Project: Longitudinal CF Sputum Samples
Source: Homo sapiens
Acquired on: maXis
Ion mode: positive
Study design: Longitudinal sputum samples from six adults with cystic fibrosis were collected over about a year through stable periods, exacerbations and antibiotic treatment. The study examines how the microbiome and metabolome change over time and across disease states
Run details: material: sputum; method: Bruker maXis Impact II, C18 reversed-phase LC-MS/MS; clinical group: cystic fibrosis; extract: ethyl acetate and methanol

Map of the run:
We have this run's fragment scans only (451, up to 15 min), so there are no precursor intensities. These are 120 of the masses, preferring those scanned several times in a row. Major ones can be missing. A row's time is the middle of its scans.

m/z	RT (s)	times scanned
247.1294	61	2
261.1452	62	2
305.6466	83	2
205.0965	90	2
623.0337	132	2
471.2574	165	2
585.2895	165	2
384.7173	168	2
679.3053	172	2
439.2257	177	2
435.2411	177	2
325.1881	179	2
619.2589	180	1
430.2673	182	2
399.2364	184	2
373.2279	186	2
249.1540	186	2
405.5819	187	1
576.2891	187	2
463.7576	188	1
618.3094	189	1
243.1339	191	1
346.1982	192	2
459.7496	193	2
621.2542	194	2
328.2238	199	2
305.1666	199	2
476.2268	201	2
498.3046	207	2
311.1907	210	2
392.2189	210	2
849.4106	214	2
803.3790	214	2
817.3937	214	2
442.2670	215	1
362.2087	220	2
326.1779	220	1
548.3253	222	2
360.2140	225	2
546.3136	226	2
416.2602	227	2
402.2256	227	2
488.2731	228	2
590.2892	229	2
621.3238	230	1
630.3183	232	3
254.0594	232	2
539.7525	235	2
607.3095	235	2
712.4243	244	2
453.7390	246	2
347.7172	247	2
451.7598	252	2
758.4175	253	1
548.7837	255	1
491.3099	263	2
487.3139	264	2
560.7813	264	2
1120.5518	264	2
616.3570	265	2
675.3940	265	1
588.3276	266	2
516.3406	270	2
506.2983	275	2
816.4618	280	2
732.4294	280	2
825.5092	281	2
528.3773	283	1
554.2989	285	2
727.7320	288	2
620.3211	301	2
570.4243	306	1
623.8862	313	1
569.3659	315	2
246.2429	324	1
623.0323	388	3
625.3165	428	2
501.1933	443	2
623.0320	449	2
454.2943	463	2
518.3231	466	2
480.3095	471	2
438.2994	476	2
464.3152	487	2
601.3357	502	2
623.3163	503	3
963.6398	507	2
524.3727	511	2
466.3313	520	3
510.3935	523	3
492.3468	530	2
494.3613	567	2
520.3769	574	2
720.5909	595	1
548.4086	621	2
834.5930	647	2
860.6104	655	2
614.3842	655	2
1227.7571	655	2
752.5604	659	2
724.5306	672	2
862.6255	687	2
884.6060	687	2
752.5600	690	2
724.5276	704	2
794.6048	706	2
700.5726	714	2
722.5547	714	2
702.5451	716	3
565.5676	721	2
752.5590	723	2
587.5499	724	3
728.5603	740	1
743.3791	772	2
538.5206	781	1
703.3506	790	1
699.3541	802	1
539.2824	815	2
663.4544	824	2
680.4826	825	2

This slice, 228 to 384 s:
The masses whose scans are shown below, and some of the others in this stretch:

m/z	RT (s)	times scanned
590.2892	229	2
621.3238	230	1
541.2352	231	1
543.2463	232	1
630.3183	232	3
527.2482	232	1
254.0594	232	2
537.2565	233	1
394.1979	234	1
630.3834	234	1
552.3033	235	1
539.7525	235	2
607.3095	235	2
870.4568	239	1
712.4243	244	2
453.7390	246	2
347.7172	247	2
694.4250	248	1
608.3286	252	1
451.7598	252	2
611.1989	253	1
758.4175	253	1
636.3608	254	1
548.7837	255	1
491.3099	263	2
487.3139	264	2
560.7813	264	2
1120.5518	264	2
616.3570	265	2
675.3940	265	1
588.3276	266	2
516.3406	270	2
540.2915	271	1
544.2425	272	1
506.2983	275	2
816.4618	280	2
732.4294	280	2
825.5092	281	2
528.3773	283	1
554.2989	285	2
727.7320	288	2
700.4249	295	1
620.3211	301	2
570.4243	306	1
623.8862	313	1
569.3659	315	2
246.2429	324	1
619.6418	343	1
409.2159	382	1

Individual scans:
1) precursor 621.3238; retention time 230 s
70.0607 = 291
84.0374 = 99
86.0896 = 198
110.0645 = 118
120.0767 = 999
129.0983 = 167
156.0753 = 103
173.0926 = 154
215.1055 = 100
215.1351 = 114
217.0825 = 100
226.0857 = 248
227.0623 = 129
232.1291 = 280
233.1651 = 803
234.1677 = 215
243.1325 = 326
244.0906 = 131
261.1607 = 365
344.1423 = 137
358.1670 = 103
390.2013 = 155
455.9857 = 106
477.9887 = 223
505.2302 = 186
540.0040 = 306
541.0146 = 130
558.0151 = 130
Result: Ion formula probably C29H45N6O9+. A better scan would help confirm this.

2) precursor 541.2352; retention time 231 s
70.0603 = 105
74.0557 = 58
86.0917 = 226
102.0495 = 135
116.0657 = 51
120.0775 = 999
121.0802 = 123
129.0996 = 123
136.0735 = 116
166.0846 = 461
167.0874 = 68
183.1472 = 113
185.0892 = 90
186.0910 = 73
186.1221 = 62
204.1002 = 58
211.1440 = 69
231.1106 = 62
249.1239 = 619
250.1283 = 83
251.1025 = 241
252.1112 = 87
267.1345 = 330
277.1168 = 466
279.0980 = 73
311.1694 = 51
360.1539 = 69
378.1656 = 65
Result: Ion C24H37N4O8S+, likely [M+H]+ of C24H36N4O8S; structure open. A better scan would help confirm this. (p = 0.75).
Fragment ions:
  m/z 136.0735 C6H8N4+•
  m/z 166.0846 C9H12NO2+
  m/z 186.0910 C12H12NO+
  m/z 186.1221 C8H16N3O2+
  m/z 204.1002 C12H14NO2+
  m/z 211.1440 C11H19N2O2+
  m/z 231.1106 C13H15N2O2+
  m/z 249.1239 C16H15N3+•
  m/z 251.1025 C12H15N2O4+
  m/z 252.1112 C15H14N3O+
  m/z 267.1345 C16H17N3O+•
  m/z 277.1168 C14H17N2O4+
  m/z 360.1539 C18H22N3O5+ loss of C6H15NO3S
Possible structures for C24H36N4O8S [M+H]+ (probability):
  CSCCC(NC(=O)C(CC(C)C)NC(=O)C(Cc1ccc(O)cc1)NC(=O)C(N)CC(=O)O)C(=O)O (in silico) (7%)
  CCC(C)C(NC(=O)C(Cc1ccc(O)cc1)NC(=O)C(N)CC(=O)O)C(=O)NC(CCSC)C(=O)O (in silico) (6%)
  none of these (87%)

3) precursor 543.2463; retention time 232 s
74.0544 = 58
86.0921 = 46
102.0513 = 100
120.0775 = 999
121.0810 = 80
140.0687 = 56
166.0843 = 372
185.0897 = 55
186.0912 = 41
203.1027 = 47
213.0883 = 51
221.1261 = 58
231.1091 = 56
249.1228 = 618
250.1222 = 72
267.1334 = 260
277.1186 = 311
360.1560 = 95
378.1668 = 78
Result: Ion C27H35N4O8+, likely [M+H]+ of C27H34N4O8; structure open. (p = 0.97).
Fragment ions:
  m/z 166.0843 C7H10N4O+•
  m/z 186.0912 C12H12NO+
  m/z 249.1228 C13H17N2O3+
  m/z 250.1222 C17H16NO+
  m/z 267.1334 C13H19N2O4+
  m/z 277.1186 C17H15N3O+•
Possible structures for C27H34N4O8 [M+H]+ (probability):
  CC(O)C(NC(=O)C(CCC(=O)O)NC(=O)C(N)Cc1ccccc1)C(=O)NC(Cc1ccccc1)C(=O)O (in silico) (16%)
  none of these (84%)

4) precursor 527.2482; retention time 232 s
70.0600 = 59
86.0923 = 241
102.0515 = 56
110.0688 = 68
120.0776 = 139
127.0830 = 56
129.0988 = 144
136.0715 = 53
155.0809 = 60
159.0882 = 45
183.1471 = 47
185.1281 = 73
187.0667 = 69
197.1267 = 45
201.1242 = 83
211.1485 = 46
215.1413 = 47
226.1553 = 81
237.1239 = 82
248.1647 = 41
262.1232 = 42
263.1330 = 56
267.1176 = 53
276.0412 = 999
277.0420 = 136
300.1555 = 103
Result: Ion formula probably C24H40NaO11+. The call may need more than this one scan.

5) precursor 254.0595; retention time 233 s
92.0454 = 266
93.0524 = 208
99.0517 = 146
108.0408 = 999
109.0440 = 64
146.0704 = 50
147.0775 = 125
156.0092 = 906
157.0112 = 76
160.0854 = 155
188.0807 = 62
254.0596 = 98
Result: Ion C10H12N3O3S+, likely [M+H]+ of C10H11N3O3S; structure open. (p = 0.82). Class: Benzene and substituted derivatives. A better scan would help confirm this.
Fragment ions:
  m/z 146.0704 C8H8N3+ loss of C2H4O3S
  m/z 147.0775 C8H9N3+•
  m/z 160.0854 C9H10N3+ loss of CH2O3S
  m/z 188.0807 C10H10N3O+ loss of H2O2S
  m/z 254.0596 C10H12N3O3S+ precursor

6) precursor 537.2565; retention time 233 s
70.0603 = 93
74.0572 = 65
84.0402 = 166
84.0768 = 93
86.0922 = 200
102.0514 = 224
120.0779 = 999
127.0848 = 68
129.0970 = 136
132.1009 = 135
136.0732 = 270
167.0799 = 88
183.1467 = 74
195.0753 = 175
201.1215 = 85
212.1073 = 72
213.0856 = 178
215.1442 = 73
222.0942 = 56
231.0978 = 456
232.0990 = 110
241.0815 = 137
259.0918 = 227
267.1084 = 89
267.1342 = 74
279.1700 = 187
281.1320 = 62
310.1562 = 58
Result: Ion C25H37N4O9+, likely [M+H]+ of C25H36N4O9; structure open. (p = 0.91).
Fragment ions:
  m/z 132.1009 C6H14NO2+
  m/z 167.0799 C8H11N2O2+
  m/z 195.0753 C9H11N2O3+
  m/z 201.1215 C9H17N2O3+
  m/z 213.0856 C9H13N2O4+
  m/z 241.0815 C10H13N2O5+
  m/z 259.0918 C10H15N2O6+
  m/z 267.1084 C11H15N4O4+
  m/z 279.1700 C15H23N2O3+
  m/z 310.1562 C23H20N+
Possible structures for C25H36N4O9 [M+H]+ (probability):
  CCC(C)C(NC(=O)C(Cc1ccccc1)NC(=O)C(CCC(=O)O)NC(=O)C(N)CCC(=O)O)C(=O)O (in silico) (8%)
  CC(C)CC(NC(=O)C(Cc1ccccc1)NC(=O)C(CCC(=O)O)NC(=O)C(N)CCC(=O)O)C(=O)O (in silico) (7%)
  none of these (85%)

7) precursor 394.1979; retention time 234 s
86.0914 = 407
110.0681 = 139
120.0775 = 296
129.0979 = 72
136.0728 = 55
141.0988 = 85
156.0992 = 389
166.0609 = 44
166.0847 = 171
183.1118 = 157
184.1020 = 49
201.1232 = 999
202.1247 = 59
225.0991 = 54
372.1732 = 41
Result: Tentatively Asp-Leu-Phe, CC(C)CC(NC(=O)C(N)CC(=O)O)C(=O)NC(Cc1ccccc1)C(=O)O or a related isomer (C19H27N3O6, [M+H]+). A better scan would help confirm this. (p = 0.52).
Fragment ions:
  m/z 166.0609 C7H8N3O2+
  m/z 166.0847 C9H12NO2+
  m/z 183.1118 C9H15N2O2+
  m/z 201.1232 C9H17N2O3+ loss of C10H11NO3

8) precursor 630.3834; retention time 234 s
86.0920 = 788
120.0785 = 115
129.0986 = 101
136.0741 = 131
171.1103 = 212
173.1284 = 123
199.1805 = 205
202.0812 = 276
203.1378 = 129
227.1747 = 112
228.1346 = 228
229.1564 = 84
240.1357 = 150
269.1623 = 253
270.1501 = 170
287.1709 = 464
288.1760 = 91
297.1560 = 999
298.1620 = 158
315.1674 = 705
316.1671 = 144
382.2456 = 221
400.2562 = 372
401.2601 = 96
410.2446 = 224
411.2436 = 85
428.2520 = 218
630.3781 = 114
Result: Ion C28H52N7O9+, likely [M+H]+ of C28H51N7O9; structure open. (p = 0.96).
Fragment ions:
  m/z 173.1284 C8H17N2O2+
  m/z 199.1805 C11H23N2O+
  m/z 202.0812 C7H12N3O4+
  m/z 203.1378 C9H19N2O3+
  m/z 227.1747 C12H23N2O2+
  m/z 240.1357 C14H16N4+•
  m/z 287.1709 C12H23N4O4+
  m/z 316.1671 C22H22NO+
  m/z 382.2456 C20H34N2O5+•
  m/z 400.2562 C20H36N2O6+•
  m/z 411.2436 C16H35N4O8+
  m/z 630.3781 C28H52N7O9+ precursor

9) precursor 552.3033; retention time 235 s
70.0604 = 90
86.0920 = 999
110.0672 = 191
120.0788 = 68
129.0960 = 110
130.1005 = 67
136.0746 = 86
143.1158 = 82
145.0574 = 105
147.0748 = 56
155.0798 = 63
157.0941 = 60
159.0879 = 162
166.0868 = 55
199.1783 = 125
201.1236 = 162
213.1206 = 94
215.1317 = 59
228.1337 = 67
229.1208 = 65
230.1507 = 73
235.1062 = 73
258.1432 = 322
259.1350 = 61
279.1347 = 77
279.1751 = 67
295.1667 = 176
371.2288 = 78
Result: Ion C26H42N5O8+, likely [M+H]+ of C26H41N5O8; structure open.

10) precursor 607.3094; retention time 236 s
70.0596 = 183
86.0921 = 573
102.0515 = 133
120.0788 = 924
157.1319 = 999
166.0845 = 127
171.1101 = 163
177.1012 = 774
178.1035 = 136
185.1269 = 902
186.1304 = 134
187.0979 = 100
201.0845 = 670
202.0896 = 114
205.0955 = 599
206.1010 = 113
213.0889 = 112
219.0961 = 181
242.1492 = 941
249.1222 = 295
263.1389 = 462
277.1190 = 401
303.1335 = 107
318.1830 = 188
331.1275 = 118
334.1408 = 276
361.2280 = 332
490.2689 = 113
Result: Ion C28H43N6O9+, likely [M+H]+ of C28H42N6O9; structure open. (p = 0.80).
Fragment ions:
  m/z 157.1319 C8H17N2O+
  m/z 177.1012 C10H13N2O+
  m/z 185.1269 C9H17N2O2+
  m/z 201.0845 C6H11N5O3+•
  m/z 205.0955 C11H13N2O2+
  m/z 213.0889 C12H11N3O+•
  m/z 219.0961 C8H15N2O5+
  m/z 242.1492 C11H20N3O3+
  m/z 249.1222 C13H17N2O3+
  m/z 263.1389 C14H19N2O3+
  m/z 277.1190 C15H13N6+
  m/z 318.1830 C22H24NO+
  m/z 334.1408 C18H22O6+•
Possible structures for C28H42N6O9 [M+H]+ (probability):
  CC(C)CC(NC(=O)C(C)N)C(=O)NCC(=O)NC(Cc1ccccc1)C(=O)NC(CCC(=O)O)C(=O)NC(C)C(=O)O (in silico) (11%)
  none of these (89%)

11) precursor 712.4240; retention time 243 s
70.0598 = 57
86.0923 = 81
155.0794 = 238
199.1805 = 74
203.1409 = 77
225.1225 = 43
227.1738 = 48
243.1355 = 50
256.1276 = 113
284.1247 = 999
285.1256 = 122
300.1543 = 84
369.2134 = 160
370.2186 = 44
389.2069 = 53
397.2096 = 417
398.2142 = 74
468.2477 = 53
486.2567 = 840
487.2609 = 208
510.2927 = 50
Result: Ion C33H58N7O10+, likely [M+H]+ of C33H57N7O10; structure open. (p = 0.92).
Fragment ions:
  m/z 155.0794 C5H9N5O+•
  m/z 199.1805 C11H23N2O+
  m/z 225.1225 C11H17N2O3+
  m/z 227.1738 C12H23N2O2+
  m/z 256.1276 C11H18N3O4+
  m/z 284.1247 C13H14N7O+

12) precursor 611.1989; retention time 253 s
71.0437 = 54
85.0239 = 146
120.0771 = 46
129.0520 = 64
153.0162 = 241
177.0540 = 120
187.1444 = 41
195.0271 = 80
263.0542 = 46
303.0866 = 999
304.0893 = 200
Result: Ion formula probably C28H35O15+. The call may need more than this one scan.

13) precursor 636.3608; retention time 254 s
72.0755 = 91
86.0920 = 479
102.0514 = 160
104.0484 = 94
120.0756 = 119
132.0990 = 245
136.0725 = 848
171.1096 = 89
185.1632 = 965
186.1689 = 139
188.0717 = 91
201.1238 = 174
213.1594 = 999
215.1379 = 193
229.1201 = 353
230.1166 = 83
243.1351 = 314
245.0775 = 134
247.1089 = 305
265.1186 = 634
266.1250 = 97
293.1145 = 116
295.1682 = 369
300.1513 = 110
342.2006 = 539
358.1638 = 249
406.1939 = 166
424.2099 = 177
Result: Ion C31H50N5O9+, likely [M+H]+ of C31H49N5O9; structure open. (p = 0.97).
Fragment ions:
  m/z 104.0484 C7H6N+
  m/z 185.1632 C10H21N2O+
  m/z 213.1594 C11H21N2O2+
  m/z 215.1379 C10H19N2O3+
  m/z 229.1201 C13H15N3O+•
  m/z 230.1166 C14H16NO2+
  m/z 243.1351 C14H17N3O+•
  m/z 245.0775 C12H11N3O3+•
  m/z 247.1089 C16H13N3+•
  m/z 265.1186 C16H15N3O+•
  m/z 295.1682 C20H23O2+
  m/z 342.2006 C16H28N3O5+
  m/z 358.1638 C20H24NO5+
  m/z 406.1939 C20H28N3O6+

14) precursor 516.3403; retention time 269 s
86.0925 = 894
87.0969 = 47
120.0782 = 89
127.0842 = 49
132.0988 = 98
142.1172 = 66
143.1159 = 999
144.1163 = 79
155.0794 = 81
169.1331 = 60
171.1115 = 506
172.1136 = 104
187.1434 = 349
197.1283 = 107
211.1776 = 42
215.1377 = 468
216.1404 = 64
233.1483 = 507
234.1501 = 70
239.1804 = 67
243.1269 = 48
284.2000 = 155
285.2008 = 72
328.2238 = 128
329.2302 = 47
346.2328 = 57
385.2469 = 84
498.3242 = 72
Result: Ion C24H46N5O7+, likely [M+H]+ of C24H45N5O7; structure open. (p = 0.97).
Fragment ions:
  m/z 169.1331 C9H17N2O+
  m/z 171.1115 C8H15N2O2+
  m/z 187.1434 C9H19N2O2+
  m/z 197.1283 C10H17N2O2+
  m/z 215.1377 C10H19N2O3+
  m/z 233.1483 C10H21N2O4+
  m/z 346.2328 C16H32N3O5+ loss of C8H14N2O2
  m/z 385.2469 C23H33N2O3+
  m/z 498.3242 C24H44N5O6+ loss of H2O

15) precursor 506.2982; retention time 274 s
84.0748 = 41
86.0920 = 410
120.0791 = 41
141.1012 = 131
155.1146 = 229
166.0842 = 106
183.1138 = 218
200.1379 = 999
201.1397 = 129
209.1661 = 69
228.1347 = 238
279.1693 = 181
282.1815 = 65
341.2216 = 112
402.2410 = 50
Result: Ion C25H40N5O6+, likely [M+H]+ of C25H39N5O6; structure open. (p = 0.97).
Fragment ions:
  m/z 141.1012 C7H13N2O+
  m/z 166.0842 C7H10N4O+•
  m/z 200.1379 C9H18N3O2+
  m/z 279.1693 C15H23N2O3+
  m/z 341.2216 C21H29N2O2+ loss of C4H11N3O4

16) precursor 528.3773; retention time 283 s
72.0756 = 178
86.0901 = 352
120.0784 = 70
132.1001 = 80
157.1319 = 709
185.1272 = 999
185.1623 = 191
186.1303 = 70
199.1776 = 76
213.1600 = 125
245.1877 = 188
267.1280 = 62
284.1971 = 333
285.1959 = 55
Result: The ion is C26H50N5O6+. (p = 0.99).
Fragment ions:
  m/z 157.1319 C8H17N2O+
  m/z 185.1272 C9H17N2O2+
  m/z 267.1280 C8H19N4O6+
  m/z 285.1959 C18H25N2O+

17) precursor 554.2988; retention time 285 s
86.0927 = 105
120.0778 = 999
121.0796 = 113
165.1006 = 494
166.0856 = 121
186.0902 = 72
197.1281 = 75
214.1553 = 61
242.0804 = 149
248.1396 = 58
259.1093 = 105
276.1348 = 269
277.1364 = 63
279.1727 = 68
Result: Ion C29H40N5O6+, likely [M+H]+ of C29H39N5O6; structure open. (p = 0.99).
Fragment ions:
  m/z 165.1006 C9H13N2O+
  m/z 166.0856 C9H12NO2+
  m/z 186.0902 C12H12NO+
  m/z 197.1281 C10H17N2O2+
  m/z 242.0804 C14H12NO3+
  m/z 279.1727 C20H23O+
Possible structures for C29H39N5O6 [M+H]+ (probability):
  CC(C)CC(NC(=O)C(CCC(N)=O)NC(=O)C(N)Cc1ccccc1)C(=O)NC(Cc1ccccc1)C(=O)O (in silico) (11%)
  CCC(C)C(NC(=O)C(CCC(N)=O)NC(=O)C(N)Cc1ccccc1)C(=O)NC(Cc1ccccc1)C(=O)O (in silico) (6%)
  none of these (83%)

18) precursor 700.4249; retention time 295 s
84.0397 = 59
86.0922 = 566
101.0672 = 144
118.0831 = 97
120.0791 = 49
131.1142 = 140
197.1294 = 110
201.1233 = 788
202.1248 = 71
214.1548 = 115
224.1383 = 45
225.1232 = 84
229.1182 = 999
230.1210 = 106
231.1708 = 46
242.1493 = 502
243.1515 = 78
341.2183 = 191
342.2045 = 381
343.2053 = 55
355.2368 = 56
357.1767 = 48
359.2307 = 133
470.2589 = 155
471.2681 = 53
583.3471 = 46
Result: Ion C32H58N7O10+, likely [M+H]+ of C32H57N7O10; structure open. (p = 0.91).
Fragment ions:
  m/z 201.1233 C9H17N2O3+
  m/z 214.1548 C10H20N3O2+
  m/z 224.1383 C11H18N3O2+
  m/z 225.1232 C11H17N2O3+
  m/z 242.1493 C11H20N3O3+
  m/z 342.2045 C21H28NO3+
  m/z 355.2368 C22H31N2O2+
  m/z 359.2307 C21H31N2O3+
  m/z 470.2589 C21H36N5O7+
  m/z 471.2681 C23H39N2O8+

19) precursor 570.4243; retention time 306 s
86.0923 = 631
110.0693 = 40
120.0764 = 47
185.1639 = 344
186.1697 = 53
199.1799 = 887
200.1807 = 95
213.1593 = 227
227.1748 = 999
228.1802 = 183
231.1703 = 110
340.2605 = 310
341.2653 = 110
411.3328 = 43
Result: Ion C29H56N5O6+, likely [M+H]+ of C29H55N5O6; structure open. (p = 0.98).
Fragment ions:
  m/z 185.1639 C10H21N2O+
  m/z 199.1799 C11H23N2O+
  m/z 213.1593 C11H21N2O2+
  m/z 227.1748 C12H23N2O2+

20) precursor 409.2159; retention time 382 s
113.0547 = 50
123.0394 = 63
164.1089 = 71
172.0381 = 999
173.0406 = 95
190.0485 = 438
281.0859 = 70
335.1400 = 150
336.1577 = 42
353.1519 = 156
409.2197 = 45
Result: Tentative formulas, best first: C21H33N2O4S+, score 0.27.

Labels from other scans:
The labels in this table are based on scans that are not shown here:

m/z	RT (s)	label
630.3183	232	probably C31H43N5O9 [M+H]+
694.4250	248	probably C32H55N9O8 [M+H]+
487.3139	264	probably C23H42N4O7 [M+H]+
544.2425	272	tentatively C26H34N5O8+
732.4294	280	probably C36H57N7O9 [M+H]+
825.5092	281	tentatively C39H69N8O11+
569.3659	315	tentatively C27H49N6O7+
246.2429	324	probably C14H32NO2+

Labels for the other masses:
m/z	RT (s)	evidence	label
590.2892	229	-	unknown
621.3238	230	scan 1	tentatively C29H45N6O9+
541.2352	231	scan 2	probably C24H36N4O8S [M+H]+
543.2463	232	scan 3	probably C27H34N4O8 [M+H]+
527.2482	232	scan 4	tentatively C24H40NaO11+
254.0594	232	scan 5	probably C10H11N3O3S [M+H]+
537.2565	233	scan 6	probably C25H36N4O9 [M+H]+
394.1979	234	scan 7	tentatively Asp-Leu-Phe or an isomer, C19H27N3O6 [M+H]+
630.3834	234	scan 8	probably C28H51N7O9 [M+H]+
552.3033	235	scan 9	probably C26H41N5O8 [M+H]+
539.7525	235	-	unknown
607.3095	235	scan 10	probably C28H42N6O9 [M+H]+
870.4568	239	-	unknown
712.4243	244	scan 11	probably C33H57N7O10 [M+H]+
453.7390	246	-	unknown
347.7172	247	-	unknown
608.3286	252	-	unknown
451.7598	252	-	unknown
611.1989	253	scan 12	tentatively C28H35O15+
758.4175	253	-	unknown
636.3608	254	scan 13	probably C31H49N5O9 [M+H]+
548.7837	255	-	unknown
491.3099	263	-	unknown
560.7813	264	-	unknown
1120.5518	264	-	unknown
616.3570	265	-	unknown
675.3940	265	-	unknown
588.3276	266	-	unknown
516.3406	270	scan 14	probably C24H45N5O7 [M+H]+
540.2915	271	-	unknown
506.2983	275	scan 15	probably C25H39N5O6 [M+H]+
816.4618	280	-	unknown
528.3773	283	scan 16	C26H50N5O6+
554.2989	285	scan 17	probably C29H39N5O6 [M+H]+
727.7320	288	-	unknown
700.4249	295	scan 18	probably C32H57N7O10 [M+H]+
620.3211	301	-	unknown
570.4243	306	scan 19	probably C29H55N5O6 [M+H]+
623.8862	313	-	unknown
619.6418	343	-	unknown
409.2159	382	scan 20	unknown